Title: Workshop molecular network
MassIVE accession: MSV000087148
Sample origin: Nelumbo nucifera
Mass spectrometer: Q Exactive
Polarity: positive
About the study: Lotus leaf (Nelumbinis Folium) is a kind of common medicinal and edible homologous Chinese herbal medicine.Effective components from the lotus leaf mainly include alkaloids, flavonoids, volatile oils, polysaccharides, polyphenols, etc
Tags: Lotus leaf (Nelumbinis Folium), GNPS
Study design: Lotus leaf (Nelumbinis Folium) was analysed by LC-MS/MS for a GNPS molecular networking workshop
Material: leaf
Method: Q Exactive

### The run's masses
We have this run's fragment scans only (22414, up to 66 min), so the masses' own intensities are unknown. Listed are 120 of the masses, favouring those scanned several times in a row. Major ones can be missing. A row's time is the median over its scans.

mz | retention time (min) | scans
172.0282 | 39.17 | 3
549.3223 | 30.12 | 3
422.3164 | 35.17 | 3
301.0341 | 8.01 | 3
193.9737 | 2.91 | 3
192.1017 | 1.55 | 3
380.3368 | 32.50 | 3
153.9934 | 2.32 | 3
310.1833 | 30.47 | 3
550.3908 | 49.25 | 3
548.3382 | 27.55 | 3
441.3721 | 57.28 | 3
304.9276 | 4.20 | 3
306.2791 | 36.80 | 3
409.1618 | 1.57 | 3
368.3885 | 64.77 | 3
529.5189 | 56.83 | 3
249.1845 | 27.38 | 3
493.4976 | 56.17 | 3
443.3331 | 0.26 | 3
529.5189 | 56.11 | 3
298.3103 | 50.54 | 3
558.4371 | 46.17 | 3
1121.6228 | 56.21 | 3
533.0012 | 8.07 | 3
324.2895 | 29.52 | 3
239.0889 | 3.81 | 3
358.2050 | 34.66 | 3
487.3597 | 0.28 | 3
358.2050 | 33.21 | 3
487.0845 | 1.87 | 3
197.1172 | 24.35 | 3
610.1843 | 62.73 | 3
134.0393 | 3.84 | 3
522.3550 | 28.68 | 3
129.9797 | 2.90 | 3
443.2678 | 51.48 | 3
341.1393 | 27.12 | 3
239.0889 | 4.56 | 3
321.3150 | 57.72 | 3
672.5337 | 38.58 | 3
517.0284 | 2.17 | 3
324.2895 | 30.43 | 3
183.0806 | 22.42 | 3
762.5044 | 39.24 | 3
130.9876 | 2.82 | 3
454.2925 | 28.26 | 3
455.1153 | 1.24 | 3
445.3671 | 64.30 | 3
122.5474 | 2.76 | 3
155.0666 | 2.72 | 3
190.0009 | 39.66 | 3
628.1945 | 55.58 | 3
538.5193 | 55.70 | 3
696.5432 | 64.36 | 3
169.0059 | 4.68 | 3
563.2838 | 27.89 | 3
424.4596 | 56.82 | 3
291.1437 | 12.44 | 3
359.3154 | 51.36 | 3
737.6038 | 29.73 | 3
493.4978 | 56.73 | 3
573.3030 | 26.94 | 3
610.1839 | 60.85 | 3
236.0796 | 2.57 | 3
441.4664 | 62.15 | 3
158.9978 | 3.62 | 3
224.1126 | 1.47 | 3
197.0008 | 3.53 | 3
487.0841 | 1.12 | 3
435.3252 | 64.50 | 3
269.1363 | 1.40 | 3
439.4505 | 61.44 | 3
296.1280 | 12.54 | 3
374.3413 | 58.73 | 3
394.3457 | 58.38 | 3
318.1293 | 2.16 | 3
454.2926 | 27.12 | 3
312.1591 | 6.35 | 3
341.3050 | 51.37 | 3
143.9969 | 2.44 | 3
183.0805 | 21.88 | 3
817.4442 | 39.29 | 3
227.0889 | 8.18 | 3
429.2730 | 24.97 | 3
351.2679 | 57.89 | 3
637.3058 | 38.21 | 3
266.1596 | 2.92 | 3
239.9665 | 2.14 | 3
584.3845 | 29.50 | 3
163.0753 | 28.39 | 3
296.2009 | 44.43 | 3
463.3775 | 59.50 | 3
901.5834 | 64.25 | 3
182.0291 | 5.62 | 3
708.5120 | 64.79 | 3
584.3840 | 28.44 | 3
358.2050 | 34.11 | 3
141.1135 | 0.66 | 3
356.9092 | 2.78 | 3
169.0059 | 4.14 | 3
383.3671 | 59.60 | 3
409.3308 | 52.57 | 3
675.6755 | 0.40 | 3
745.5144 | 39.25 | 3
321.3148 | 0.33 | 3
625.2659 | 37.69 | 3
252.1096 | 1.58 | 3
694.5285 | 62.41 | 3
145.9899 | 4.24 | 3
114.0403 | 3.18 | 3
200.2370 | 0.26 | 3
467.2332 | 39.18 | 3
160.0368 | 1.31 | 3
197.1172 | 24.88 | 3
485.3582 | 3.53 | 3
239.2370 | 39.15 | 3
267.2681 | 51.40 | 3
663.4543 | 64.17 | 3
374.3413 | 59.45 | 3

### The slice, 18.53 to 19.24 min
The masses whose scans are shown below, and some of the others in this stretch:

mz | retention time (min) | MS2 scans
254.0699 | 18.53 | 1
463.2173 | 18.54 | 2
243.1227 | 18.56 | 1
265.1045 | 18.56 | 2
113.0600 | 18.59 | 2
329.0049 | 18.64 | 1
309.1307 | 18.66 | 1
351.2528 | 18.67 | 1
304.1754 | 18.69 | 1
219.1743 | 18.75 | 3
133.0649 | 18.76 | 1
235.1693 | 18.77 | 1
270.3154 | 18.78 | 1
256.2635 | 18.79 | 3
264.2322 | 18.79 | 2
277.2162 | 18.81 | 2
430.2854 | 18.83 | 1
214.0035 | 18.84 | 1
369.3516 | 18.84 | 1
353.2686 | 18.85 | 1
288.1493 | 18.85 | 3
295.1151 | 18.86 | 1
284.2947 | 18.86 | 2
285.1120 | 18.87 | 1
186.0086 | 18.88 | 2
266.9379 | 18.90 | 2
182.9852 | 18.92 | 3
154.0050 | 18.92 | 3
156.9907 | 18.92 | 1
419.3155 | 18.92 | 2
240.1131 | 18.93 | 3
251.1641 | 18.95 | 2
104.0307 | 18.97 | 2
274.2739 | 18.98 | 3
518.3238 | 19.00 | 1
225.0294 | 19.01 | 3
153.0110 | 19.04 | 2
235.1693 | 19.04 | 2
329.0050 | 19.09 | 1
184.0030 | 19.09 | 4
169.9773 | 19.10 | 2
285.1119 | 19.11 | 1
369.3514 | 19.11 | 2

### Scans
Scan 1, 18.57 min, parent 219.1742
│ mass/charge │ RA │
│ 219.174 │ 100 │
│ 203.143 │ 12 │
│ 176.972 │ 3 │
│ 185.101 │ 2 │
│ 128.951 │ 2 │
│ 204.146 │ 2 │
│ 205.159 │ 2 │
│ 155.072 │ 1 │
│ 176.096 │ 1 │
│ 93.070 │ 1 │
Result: Ion formula C15H23O+; adduct and structure open. Confidence 1.00.
Peaks: m/z 219.174 C15H23O+ precursor; m/z 205.159 C14H21O+ (CH2 lost); m/z 203.143 C14H19O+ (CH4 lost); m/z 93.070 C7H9+
Ranked candidates for C15H24O2 [M+H-H2O]+: 3,5-Di-tert-butyl-4-hydroxybenzyl alcohol, CC(C)(C)c1cc(CO)cc(C(C)(C)C)c1O (0.29); 2,6-di-tert-butyl-4-methoxyphenol, COc1cc(C(C)(C)C)c(O)c(C(C)(C)C)c1 (0.05); not listed (0.66)

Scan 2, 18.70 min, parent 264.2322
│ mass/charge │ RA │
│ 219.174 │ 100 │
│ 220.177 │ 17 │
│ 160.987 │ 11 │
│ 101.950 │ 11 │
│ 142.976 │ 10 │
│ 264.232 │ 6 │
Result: Ion formula C17H30NO+; adduct and structure open. Confidence 0.92.
Peaks: m/z 264.232 C17H30NO+ precursor; m/z 219.174 C15H23O+ (C2H7N lost)

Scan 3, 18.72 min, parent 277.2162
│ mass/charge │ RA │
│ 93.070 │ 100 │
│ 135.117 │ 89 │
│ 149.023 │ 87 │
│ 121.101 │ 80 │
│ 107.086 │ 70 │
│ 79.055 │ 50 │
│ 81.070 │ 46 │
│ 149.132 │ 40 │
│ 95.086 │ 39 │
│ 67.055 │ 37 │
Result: Ion formula C18H29O2+; adduct and structure open. Confidence 1.00. Class: Fatty Acyls.
Peaks: m/z 149.132 C11H17+; m/z 135.117 C10H15+; m/z 121.101 C9H13+; m/z 107.086 C8H11+; m/z 95.086 C7H11+; m/z 93.070 C7H9+; m/z 81.070 C6H9+; m/z 79.055 C6H7+; m/z 67.055 C5H7+

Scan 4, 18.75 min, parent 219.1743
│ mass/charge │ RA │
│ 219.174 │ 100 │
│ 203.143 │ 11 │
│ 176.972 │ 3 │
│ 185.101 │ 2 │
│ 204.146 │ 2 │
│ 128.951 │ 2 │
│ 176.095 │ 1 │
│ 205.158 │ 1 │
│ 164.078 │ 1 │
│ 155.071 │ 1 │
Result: Ion formula C15H23O+; adduct and structure open. Confidence 1.00.
Peaks: m/z 219.174 C15H23O+ precursor; m/z 205.158 C14H21O+ (CH2 lost); m/z 203.143 C14H19O+ (CH4 lost)
Ranked candidates for C15H24O2 [M+H-H2O]+: 3,5-Di-tert-butyl-4-hydroxybenzyl alcohol, CC(C)(C)c1cc(CO)cc(C(C)(C)C)c1O (0.29); 2,6-di-tert-butyl-4-methoxyphenol, COc1cc(C(C)(C)C)c(O)c(C(C)(C)C)c1 (0.05); not listed (0.66)

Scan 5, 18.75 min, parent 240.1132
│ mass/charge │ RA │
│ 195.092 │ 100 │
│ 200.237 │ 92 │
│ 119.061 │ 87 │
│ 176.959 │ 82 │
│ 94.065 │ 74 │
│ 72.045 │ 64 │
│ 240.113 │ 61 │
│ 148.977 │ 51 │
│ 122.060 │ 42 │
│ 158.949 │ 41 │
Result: C14H14N3O+; most likely C14H13N3O as [M+H]+. No structure assigned. Confidence 0.93.
Peaks: m/z 240.113 C14H14N3O+ precursor; m/z 195.092 C13H11N2+ (CH3NO lost); m/z 122.060 C7H8NO+; m/z 119.061 C7H7N2+; m/z 94.065 C6H8N+; m/z 72.045 C3H6NO+

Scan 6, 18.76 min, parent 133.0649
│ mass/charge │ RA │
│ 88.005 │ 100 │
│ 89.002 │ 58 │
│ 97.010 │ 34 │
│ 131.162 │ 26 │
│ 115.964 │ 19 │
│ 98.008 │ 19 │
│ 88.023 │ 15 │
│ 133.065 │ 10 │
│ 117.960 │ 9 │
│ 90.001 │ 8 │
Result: Tentative composition C9H9O+. The call may need more than this one scan. Much of the strong signal is not assigned to this ion.

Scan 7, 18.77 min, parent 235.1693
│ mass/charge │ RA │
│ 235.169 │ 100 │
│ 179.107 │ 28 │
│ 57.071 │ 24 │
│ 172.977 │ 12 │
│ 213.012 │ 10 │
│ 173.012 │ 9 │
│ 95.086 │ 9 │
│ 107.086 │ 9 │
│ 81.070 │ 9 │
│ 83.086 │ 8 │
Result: Ion formula C15H23O2+; adduct and structure open. Confidence 0.99.
Peaks: m/z 235.169 C15H23O2+ precursor; m/z 179.107 C11H15O2+ (C4H8 lost); m/z 107.086 C8H11+; m/z 95.086 C7H11+; m/z 83.086 C6H11+; m/z 81.070 C6H9+; m/z 57.071 C4H9+

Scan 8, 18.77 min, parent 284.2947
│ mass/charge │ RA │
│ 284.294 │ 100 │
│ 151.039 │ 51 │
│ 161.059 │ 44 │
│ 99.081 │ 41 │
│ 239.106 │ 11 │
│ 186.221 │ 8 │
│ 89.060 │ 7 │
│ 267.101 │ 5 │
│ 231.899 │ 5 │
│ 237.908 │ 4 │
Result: C18H38NO+; most likely C18H37NO as [M+H]+. No structure assigned.

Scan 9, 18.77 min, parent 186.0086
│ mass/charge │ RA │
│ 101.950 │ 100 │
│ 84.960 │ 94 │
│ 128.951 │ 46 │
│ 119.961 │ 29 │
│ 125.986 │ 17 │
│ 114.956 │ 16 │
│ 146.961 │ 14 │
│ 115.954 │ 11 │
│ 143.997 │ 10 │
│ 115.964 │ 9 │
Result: Likely inorganic or metal-containing ion. Confidence 0.80.

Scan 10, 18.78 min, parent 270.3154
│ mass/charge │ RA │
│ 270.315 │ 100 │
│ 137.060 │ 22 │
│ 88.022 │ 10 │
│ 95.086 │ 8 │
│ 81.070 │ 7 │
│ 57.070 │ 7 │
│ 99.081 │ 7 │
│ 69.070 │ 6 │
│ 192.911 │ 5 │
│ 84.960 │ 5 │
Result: Tentative composition C18H40N+.

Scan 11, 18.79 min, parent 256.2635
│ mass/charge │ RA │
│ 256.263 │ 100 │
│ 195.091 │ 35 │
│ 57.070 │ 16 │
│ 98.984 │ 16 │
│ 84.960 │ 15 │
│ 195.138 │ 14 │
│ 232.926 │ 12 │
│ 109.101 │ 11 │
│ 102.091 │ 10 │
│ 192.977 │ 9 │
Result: Ion formula C16H34NO+; adduct and structure open.

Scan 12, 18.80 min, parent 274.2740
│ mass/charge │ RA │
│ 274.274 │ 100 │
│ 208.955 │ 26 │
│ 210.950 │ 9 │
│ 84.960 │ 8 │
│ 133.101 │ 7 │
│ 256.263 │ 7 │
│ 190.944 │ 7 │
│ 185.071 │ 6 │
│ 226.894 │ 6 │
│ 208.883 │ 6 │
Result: Ion formula C16H36NO2+; adduct and structure open.

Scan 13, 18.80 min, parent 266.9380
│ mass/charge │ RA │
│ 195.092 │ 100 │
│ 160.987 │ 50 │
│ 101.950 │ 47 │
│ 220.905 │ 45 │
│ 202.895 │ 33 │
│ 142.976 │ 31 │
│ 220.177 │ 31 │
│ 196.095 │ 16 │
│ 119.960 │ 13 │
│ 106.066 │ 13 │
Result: No annotation.

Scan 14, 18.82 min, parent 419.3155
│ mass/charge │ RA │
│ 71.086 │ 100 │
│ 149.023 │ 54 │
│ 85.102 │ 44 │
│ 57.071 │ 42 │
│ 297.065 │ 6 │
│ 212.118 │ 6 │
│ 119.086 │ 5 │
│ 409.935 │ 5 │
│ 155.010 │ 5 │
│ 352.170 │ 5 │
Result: C26H43O4+; most likely C26H42O4 as [M+H]+. No structure assigned. Confidence 0.95. Class: Benzene and substituted derivatives.
Peaks: m/z 149.023 C8H5O3+; m/z 119.086 C9H11+; m/z 85.102 C6H13+; m/z 71.086 C5H11+; m/z 57.071 C4H9+

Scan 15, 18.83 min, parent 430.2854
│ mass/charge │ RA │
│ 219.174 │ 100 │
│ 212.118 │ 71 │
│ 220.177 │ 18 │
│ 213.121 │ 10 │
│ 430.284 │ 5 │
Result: Tentative composition C28H36N3O+. Confidence 0.63.
Peaks: m/z 430.284 C28H36N3O+ precursor; m/z 219.174 C15H23O+; m/z 212.118 C13H14N3+
Ranked candidates for C28H35N3O [M+H]+: CC(C)(C)c1cc(CNC(=Nc2ccccc2)Nc2ccccc2)cc(C(C)(C)C)c1O (in silico) (0.13); not listed (0.87)

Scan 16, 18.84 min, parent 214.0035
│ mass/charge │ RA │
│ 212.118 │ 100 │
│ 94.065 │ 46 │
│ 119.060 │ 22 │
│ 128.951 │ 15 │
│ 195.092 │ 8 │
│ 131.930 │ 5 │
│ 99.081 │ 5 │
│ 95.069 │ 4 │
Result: Not annotated.

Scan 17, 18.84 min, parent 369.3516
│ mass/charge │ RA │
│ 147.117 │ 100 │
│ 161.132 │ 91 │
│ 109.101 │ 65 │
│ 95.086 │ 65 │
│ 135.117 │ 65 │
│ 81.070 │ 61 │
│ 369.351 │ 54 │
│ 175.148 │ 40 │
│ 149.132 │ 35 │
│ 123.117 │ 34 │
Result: Ion formula C27H45+; adduct and structure open. Confidence 1.00. Class: Steroids and steroid derivatives.
Peaks: m/z 369.351 C27H45+ precursor; m/z 175.148 C13H19+; m/z 161.132 C12H17+; m/z 149.132 C11H17+; m/z 147.117 C11H15+; m/z 135.117 C10H15+; m/z 123.117 C9H15+; m/z 109.101 C8H13+; m/z 95.086 C7H11+; m/z 81.070 C6H9+

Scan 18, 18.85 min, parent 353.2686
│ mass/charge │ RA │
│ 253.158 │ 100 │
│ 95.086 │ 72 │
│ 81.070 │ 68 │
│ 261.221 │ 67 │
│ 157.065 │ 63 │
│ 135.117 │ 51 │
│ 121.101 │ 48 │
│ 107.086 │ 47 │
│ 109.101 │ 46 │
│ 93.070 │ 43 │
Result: Ion formula C21H37O4+; adduct and structure open. Confidence 1.00.
Peaks: m/z 157.065 C11H9O+; m/z 135.117 C10H15+; m/z 121.101 C9H13+; m/z 109.101 C8H13+; m/z 107.086 C8H11+; m/z 95.086 C7H11+; m/z 93.070 C7H9+; m/z 81.070 C6H9+

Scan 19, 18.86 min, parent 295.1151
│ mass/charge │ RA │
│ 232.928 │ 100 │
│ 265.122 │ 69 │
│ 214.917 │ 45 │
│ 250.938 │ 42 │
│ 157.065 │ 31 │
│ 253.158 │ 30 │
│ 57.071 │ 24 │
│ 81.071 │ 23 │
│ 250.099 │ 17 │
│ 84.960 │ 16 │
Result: No confident match or formula.

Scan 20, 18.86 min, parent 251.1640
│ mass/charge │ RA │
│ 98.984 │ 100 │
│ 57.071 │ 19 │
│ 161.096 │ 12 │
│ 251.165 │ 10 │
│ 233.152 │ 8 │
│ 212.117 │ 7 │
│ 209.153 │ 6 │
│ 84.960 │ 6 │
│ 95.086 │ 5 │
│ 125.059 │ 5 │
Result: C15H23O3+; most likely C15H22O3 as [M+H]+. No structure assigned. Much of the strong signal is not assigned to this ion.

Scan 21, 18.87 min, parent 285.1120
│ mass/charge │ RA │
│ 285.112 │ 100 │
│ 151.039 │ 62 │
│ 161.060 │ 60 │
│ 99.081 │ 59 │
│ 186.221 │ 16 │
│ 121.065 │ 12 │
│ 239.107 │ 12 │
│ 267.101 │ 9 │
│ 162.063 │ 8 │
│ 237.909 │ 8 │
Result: C17H17O4+; most likely C17H16O4 as [M+H]+. No structure assigned. Confidence 0.97.
Peaks: m/z 285.112 C17H17O4+ precursor; m/z 267.101 C17H15O3+ (H2O lost); m/z 239.107 C16H15O2+ (CH2O2 lost); m/z 161.060 C10H9O2+; m/z 151.039 C8H7O3+; m/z 121.065 C8H9O+; m/z 99.081 C6H11O+
Ranked candidates for C17H16O4 [M+H]+: Isoliquiritigenin 4,4'-dimethyl ether, COc1ccc(C=CC(=O)c2ccc(OC)cc2O)cc1 (0.06); COc1ccc(C2CC(=O)c3ccc(OC)cc3O2)cc1 (0.04); not listed (0.90)

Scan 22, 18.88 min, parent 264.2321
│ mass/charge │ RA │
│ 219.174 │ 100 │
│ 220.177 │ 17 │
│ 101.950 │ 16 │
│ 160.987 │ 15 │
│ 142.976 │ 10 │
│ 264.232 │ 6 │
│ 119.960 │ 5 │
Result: Ion formula C17H30NO+; adduct and structure open. Confidence 0.92. Class: Benzene and substituted derivatives.
Peaks: m/z 264.232 C17H30NO+ precursor; m/z 219.174 C15H23O+ (C2H7N lost)

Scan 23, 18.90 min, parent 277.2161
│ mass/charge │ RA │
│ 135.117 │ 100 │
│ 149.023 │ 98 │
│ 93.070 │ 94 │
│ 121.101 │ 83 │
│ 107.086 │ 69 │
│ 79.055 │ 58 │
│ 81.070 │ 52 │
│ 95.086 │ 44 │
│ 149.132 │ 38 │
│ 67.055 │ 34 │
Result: Ion formula C18H29O2+; adduct and structure open. Confidence 1.00. Class: Fatty Acyls.
Peaks: m/z 149.132 C11H17+; m/z 135.117 C10H15+; m/z 121.101 C9H13+; m/z 107.086 C8H11+; m/z 95.086 C7H11+; m/z 93.070 C7H9+; m/z 81.070 C6H9+; m/z 79.055 C6H7+; m/z 67.055 C5H7+

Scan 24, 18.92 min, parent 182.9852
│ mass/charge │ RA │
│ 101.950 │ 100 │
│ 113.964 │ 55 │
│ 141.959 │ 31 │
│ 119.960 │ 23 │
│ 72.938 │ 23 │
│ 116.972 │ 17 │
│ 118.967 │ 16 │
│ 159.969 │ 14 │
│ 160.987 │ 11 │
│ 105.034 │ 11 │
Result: Likely inorganic or metal-containing ion. Confidence 0.80.

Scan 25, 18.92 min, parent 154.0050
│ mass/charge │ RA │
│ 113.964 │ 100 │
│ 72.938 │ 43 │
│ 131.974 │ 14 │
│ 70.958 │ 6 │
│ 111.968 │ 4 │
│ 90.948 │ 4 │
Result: Likely inorganic or metal-containing ion. Confidence 0.80.

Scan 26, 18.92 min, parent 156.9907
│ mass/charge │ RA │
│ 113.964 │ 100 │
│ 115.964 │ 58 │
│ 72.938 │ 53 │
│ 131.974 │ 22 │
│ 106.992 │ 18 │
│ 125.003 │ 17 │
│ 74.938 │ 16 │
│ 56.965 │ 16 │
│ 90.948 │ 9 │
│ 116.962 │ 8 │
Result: Likely inorganic or metal-containing ion. Confidence 0.80.

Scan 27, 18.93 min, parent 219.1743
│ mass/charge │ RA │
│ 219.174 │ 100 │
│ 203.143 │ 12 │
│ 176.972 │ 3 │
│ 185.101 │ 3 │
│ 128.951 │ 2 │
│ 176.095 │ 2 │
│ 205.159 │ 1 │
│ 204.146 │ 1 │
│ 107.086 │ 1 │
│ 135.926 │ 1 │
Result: Ion formula C15H23O+; adduct and structure open. Confidence 1.00.
Peaks: m/z 219.174 C15H23O+ precursor; m/z 205.159 C14H21O+ (CH2 lost); m/z 203.143 C14H19O+ (CH4 lost); m/z 107.086 C8H11+
Ranked candidates for C15H24O2 [M+H-H2O]+: 3,5-Di-tert-butyl-4-hydroxybenzyl alcohol, CC(C)(C)c1cc(CO)cc(C(C)(C)C)c1O (0.29); 2,6-di-tert-butyl-4-methoxyphenol, COc1cc(C(C)(C)C)c(O)c(C(C)(C)C)c1 (0.05); not listed (0.66)

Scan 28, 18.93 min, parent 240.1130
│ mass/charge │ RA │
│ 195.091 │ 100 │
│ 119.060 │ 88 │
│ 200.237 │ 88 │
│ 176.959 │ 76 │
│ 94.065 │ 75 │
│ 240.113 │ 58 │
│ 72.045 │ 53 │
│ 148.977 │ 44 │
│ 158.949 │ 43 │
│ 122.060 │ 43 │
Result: C14H14N3O+; most likely C14H13N3O as [M+H]+. No structure assigned. Confidence 0.93.
Peaks: m/z 240.113 C14H14N3O+ precursor; m/z 195.091 C13H11N2+ (CH3NO lost); m/z 122.060 C7H8NO+; m/z 119.060 C7H7N2+; m/z 94.065 C6H8N+; m/z 72.045 C3H6NO+

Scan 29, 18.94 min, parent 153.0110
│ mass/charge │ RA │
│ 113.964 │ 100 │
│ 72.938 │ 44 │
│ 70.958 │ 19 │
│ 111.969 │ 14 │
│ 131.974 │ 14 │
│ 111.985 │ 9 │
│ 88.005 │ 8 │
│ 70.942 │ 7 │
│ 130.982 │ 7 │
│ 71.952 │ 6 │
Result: Likely inorganic or metal-containing ion. Confidence 0.80.

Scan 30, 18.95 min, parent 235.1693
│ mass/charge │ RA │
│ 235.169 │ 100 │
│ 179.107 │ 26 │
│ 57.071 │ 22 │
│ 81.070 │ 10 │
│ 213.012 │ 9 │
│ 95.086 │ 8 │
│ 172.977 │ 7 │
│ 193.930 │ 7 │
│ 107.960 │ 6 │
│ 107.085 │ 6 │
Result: Ion formula C15H23O2+; adduct and structure open. Confidence 0.99.
Peaks: m/z 235.169 C15H23O2+ precursor; m/z 179.107 C11H15O2+ (C4H8 lost); m/z 107.085 C8H11+; m/z 95.086 C7H11+; m/z 81.070 C6H9+; m/z 57.071 C4H9+

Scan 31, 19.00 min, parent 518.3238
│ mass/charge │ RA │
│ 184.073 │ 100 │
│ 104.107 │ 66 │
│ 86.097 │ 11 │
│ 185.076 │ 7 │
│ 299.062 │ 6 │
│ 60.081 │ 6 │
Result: Fragments are those of a lysophosphatidylcholine. Mass fits LPC 18:3, C26H48NO7P, as [M+H]+. The chain is known only by its carbons and double bonds.
Peaks: m/z 184.073 C5H15NO4P+; m/z 104.107 C5H14NO+; m/z 86.097 C5H12N+; m/z 60.081 C3H10N+

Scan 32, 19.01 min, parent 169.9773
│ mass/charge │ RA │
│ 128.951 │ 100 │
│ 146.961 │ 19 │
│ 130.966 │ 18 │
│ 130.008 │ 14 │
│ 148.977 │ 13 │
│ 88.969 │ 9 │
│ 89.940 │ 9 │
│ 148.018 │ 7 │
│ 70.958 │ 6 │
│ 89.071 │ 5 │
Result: Likely inorganic or metal-containing ion. Confidence 0.80.

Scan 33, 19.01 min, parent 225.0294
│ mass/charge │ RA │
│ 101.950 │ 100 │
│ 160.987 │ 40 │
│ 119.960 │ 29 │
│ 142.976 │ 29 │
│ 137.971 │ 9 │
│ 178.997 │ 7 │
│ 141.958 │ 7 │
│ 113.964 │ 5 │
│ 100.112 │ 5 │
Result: Likely inorganic or metal-containing ion. Confidence 0.80.

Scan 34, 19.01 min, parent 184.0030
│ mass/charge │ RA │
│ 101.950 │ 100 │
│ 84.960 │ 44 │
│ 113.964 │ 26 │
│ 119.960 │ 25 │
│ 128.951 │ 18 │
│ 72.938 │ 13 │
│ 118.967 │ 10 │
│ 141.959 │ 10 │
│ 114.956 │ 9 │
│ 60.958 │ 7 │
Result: Likely inorganic or metal-containing ion. Confidence 0.80.

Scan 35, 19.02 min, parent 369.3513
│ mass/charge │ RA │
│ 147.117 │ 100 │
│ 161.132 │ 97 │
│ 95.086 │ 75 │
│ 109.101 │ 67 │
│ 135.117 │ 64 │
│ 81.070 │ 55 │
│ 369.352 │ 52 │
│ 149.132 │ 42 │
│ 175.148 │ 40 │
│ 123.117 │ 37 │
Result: Ion formula C27H45+; adduct and structure open. Confidence 1.00. Class: Steroids and steroid derivatives.
Peaks: m/z 369.352 C27H45+ precursor; m/z 175.148 C13H19+; m/z 161.132 C12H17+; m/z 149.132 C11H17+; m/z 147.117 C11H15+; m/z 135.117 C10H15+; m/z 123.117 C9H15+; m/z 109.101 C8H13+; m/z 95.086 C7H11+; m/z 81.070 C6H9+

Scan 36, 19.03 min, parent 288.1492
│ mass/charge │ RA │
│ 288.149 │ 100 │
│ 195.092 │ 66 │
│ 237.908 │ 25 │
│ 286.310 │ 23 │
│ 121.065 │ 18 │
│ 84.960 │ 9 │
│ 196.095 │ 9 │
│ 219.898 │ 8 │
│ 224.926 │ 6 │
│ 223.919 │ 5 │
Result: C19H18N3+; most likely C19H17N3 as [M+H]+. No structure assigned.

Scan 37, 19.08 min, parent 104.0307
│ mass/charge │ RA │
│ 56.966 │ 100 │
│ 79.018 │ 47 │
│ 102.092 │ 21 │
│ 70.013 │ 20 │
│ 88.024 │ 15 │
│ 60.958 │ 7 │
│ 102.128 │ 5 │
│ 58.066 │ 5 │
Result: No annotation.

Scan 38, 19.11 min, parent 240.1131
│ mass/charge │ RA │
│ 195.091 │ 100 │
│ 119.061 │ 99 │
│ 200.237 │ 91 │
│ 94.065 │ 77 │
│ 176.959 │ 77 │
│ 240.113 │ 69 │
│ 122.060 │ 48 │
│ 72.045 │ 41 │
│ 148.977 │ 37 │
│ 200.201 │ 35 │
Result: C14H14N3O+; most likely C14H13N3O as [M+H]+. No structure assigned. Confidence 0.94.
Peaks: m/z 240.113 C14H14N3O+ precursor; m/z 195.091 C13H11N2+ (CH3NO lost); m/z 122.060 C7H8NO+; m/z 119.061 C7H7N2+; m/z 94.065 C6H8N+; m/z 72.045 C3H6NO+

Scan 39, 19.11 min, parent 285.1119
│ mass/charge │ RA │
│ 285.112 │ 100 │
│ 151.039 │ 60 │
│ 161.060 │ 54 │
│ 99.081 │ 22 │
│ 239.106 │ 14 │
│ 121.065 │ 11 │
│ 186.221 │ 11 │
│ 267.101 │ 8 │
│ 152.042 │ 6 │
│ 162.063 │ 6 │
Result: C17H17O4+; most likely C17H16O4 as [M+H]+. No structure assigned. Confidence 0.98.
Peaks: m/z 285.112 C17H17O4+ precursor; m/z 267.101 C17H15O3+ (H2O lost); m/z 161.060 C10H9O2+; m/z 151.039 C8H7O3+; m/z 121.065 C8H9O+; m/z 99.081 C6H11O+
Ranked candidates for C17H16O4 [M+H]+: Isoliquiritigenin 4,4'-dimethyl ether, COc1ccc(C=CC(=O)c2ccc(OC)cc2O)cc1 (0.06); COc1ccc(C2CC(=O)c3ccc(OC)cc3O2)cc1 (0.04); not listed (0.90)

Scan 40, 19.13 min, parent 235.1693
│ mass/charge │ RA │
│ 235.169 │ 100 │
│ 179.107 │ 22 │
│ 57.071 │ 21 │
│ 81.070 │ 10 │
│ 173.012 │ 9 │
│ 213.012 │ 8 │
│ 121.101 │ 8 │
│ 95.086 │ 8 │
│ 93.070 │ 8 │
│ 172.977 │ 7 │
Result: Ion formula C15H23O2+; adduct and structure open. Confidence 1.00.
Peaks: m/z 235.169 C15H23O2+ precursor; m/z 179.107 C11H15O2+ (C4H8 lost); m/z 121.101 C9H13+; m/z 95.086 C7H11+; m/z 93.070 C7H9+; m/z 81.070 C6H9+; m/z 57.071 C4H9+
Ranked candidates for C15H22O2 [M+H]+: Polygodial, CC1(C)CCCC2(C)C(C=O)C(C=O)=CCC12 (0.24); Artemisinic acid, C=C(C(=O)O)C1CCC(C)C2CCC(C)=CC12 (0.03); not listed (0.73)

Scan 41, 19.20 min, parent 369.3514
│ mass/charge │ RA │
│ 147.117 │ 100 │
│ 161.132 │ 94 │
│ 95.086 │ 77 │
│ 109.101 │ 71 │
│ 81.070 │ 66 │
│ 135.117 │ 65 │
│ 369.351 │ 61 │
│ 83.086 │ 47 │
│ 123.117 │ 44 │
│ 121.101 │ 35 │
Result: Ion formula C27H45+; adduct and structure open. Confidence 1.00. Class: Steroids and steroid derivatives.
Peaks: m/z 369.351 C27H45+ precursor; m/z 161.132 C12H17+; m/z 147.117 C11H15+; m/z 135.117 C10H15+; m/z 123.117 C9H15+; m/z 121.101 C9H13+; m/z 109.101 C8H13+; m/z 95.086 C7H11+; m/z 83.086 C6H11+; m/z 81.070 C6H9+

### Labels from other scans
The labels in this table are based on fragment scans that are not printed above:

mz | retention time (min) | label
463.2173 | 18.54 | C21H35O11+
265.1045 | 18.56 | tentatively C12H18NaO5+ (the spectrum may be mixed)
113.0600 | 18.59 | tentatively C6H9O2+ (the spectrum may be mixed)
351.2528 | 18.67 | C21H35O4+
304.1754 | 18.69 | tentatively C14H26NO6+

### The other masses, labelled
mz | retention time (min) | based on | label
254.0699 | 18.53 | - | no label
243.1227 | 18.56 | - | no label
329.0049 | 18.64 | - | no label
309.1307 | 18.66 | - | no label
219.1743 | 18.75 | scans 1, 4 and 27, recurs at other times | C15H23O+ (perhaps background, or a peak's tail)
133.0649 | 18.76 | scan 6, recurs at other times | tentatively C9H9O+ (the spectrum may be mixed) (perhaps background, or a peak's tail)
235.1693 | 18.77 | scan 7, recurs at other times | C15H23O2+ (perhaps background, or a peak's tail)
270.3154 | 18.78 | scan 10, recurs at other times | tentatively C18H40N+ (perhaps background, or a peak's tail)
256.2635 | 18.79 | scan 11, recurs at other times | probably C16H34NO+ (perhaps background, or a peak's tail)
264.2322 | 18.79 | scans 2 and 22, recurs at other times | C17H30NO+ (perhaps background, or a peak's tail)
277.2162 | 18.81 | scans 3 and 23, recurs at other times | C18H29O2+ (perhaps background, or a peak's tail)
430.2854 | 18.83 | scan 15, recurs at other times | tentatively C28H36N3O+ (perhaps background, or a peak's tail)
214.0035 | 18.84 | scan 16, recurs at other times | no label (perhaps background, or a peak's tail)
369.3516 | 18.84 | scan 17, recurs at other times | C27H45+ (perhaps background, or a peak's tail)
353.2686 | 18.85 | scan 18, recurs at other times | C21H37O4+ (perhaps background, or a peak's tail)
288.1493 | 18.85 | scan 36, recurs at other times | probably C19H17N3 [M+H]+ (perhaps background, or a peak's tail)
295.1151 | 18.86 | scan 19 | no label
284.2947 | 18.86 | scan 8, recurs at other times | probably C18H37NO [M+H]+ (perhaps background, or a peak's tail)
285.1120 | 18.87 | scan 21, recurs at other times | probably C17H16O4 [M+H]+ (perhaps background, or a peak's tail)
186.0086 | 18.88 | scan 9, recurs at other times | probably an inorganic or metal-containing ion (perhaps background, or a peak's tail)
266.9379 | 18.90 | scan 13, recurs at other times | no label (perhaps background, or a peak's tail)
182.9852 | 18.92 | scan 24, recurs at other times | probably an inorganic or metal-containing ion (perhaps background, or a peak's tail)
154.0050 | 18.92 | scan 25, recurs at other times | probably an inorganic or metal-containing ion (perhaps background, or a peak's tail)
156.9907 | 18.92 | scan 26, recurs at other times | probably an inorganic or metal-containing ion (perhaps background, or a peak's tail)
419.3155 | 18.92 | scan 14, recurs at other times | probably C26H42O4 [M+H]+ (perhaps background, or a peak's tail)
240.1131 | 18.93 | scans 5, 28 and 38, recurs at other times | probably C14H13N3O [M+H]+ (perhaps background, or a peak's tail)
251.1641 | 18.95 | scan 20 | probably C15H22O3 [M+H]+ (the spectrum may be mixed)
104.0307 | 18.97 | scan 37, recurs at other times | no label (perhaps background, or a peak's tail)
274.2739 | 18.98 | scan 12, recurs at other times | probably C16H36NO2+ (perhaps background, or a peak's tail)
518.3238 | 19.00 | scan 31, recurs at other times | LPC 18:3, C26H48NO7P [M+H]+ (perhaps background, or a peak's tail)
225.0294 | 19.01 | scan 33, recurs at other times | probably an inorganic or metal-containing ion (perhaps background, or a peak's tail)
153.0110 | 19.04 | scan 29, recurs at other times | probably an inorganic or metal-containing ion (perhaps background, or a peak's tail)
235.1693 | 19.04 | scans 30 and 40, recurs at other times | C15H23O2+ (perhaps background, or a peak's tail)
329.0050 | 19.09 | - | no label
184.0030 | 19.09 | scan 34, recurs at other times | probably an inorganic or metal-containing ion (perhaps background, or a peak's tail)
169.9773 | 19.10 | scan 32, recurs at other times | probably an inorganic or metal-containing ion (perhaps background, or a peak's tail)
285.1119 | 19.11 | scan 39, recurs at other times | probably C17H16O4 [M+H]+ (perhaps background, or a peak's tail)
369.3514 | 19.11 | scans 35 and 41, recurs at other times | C27H45+ (perhaps background, or a peak's tail)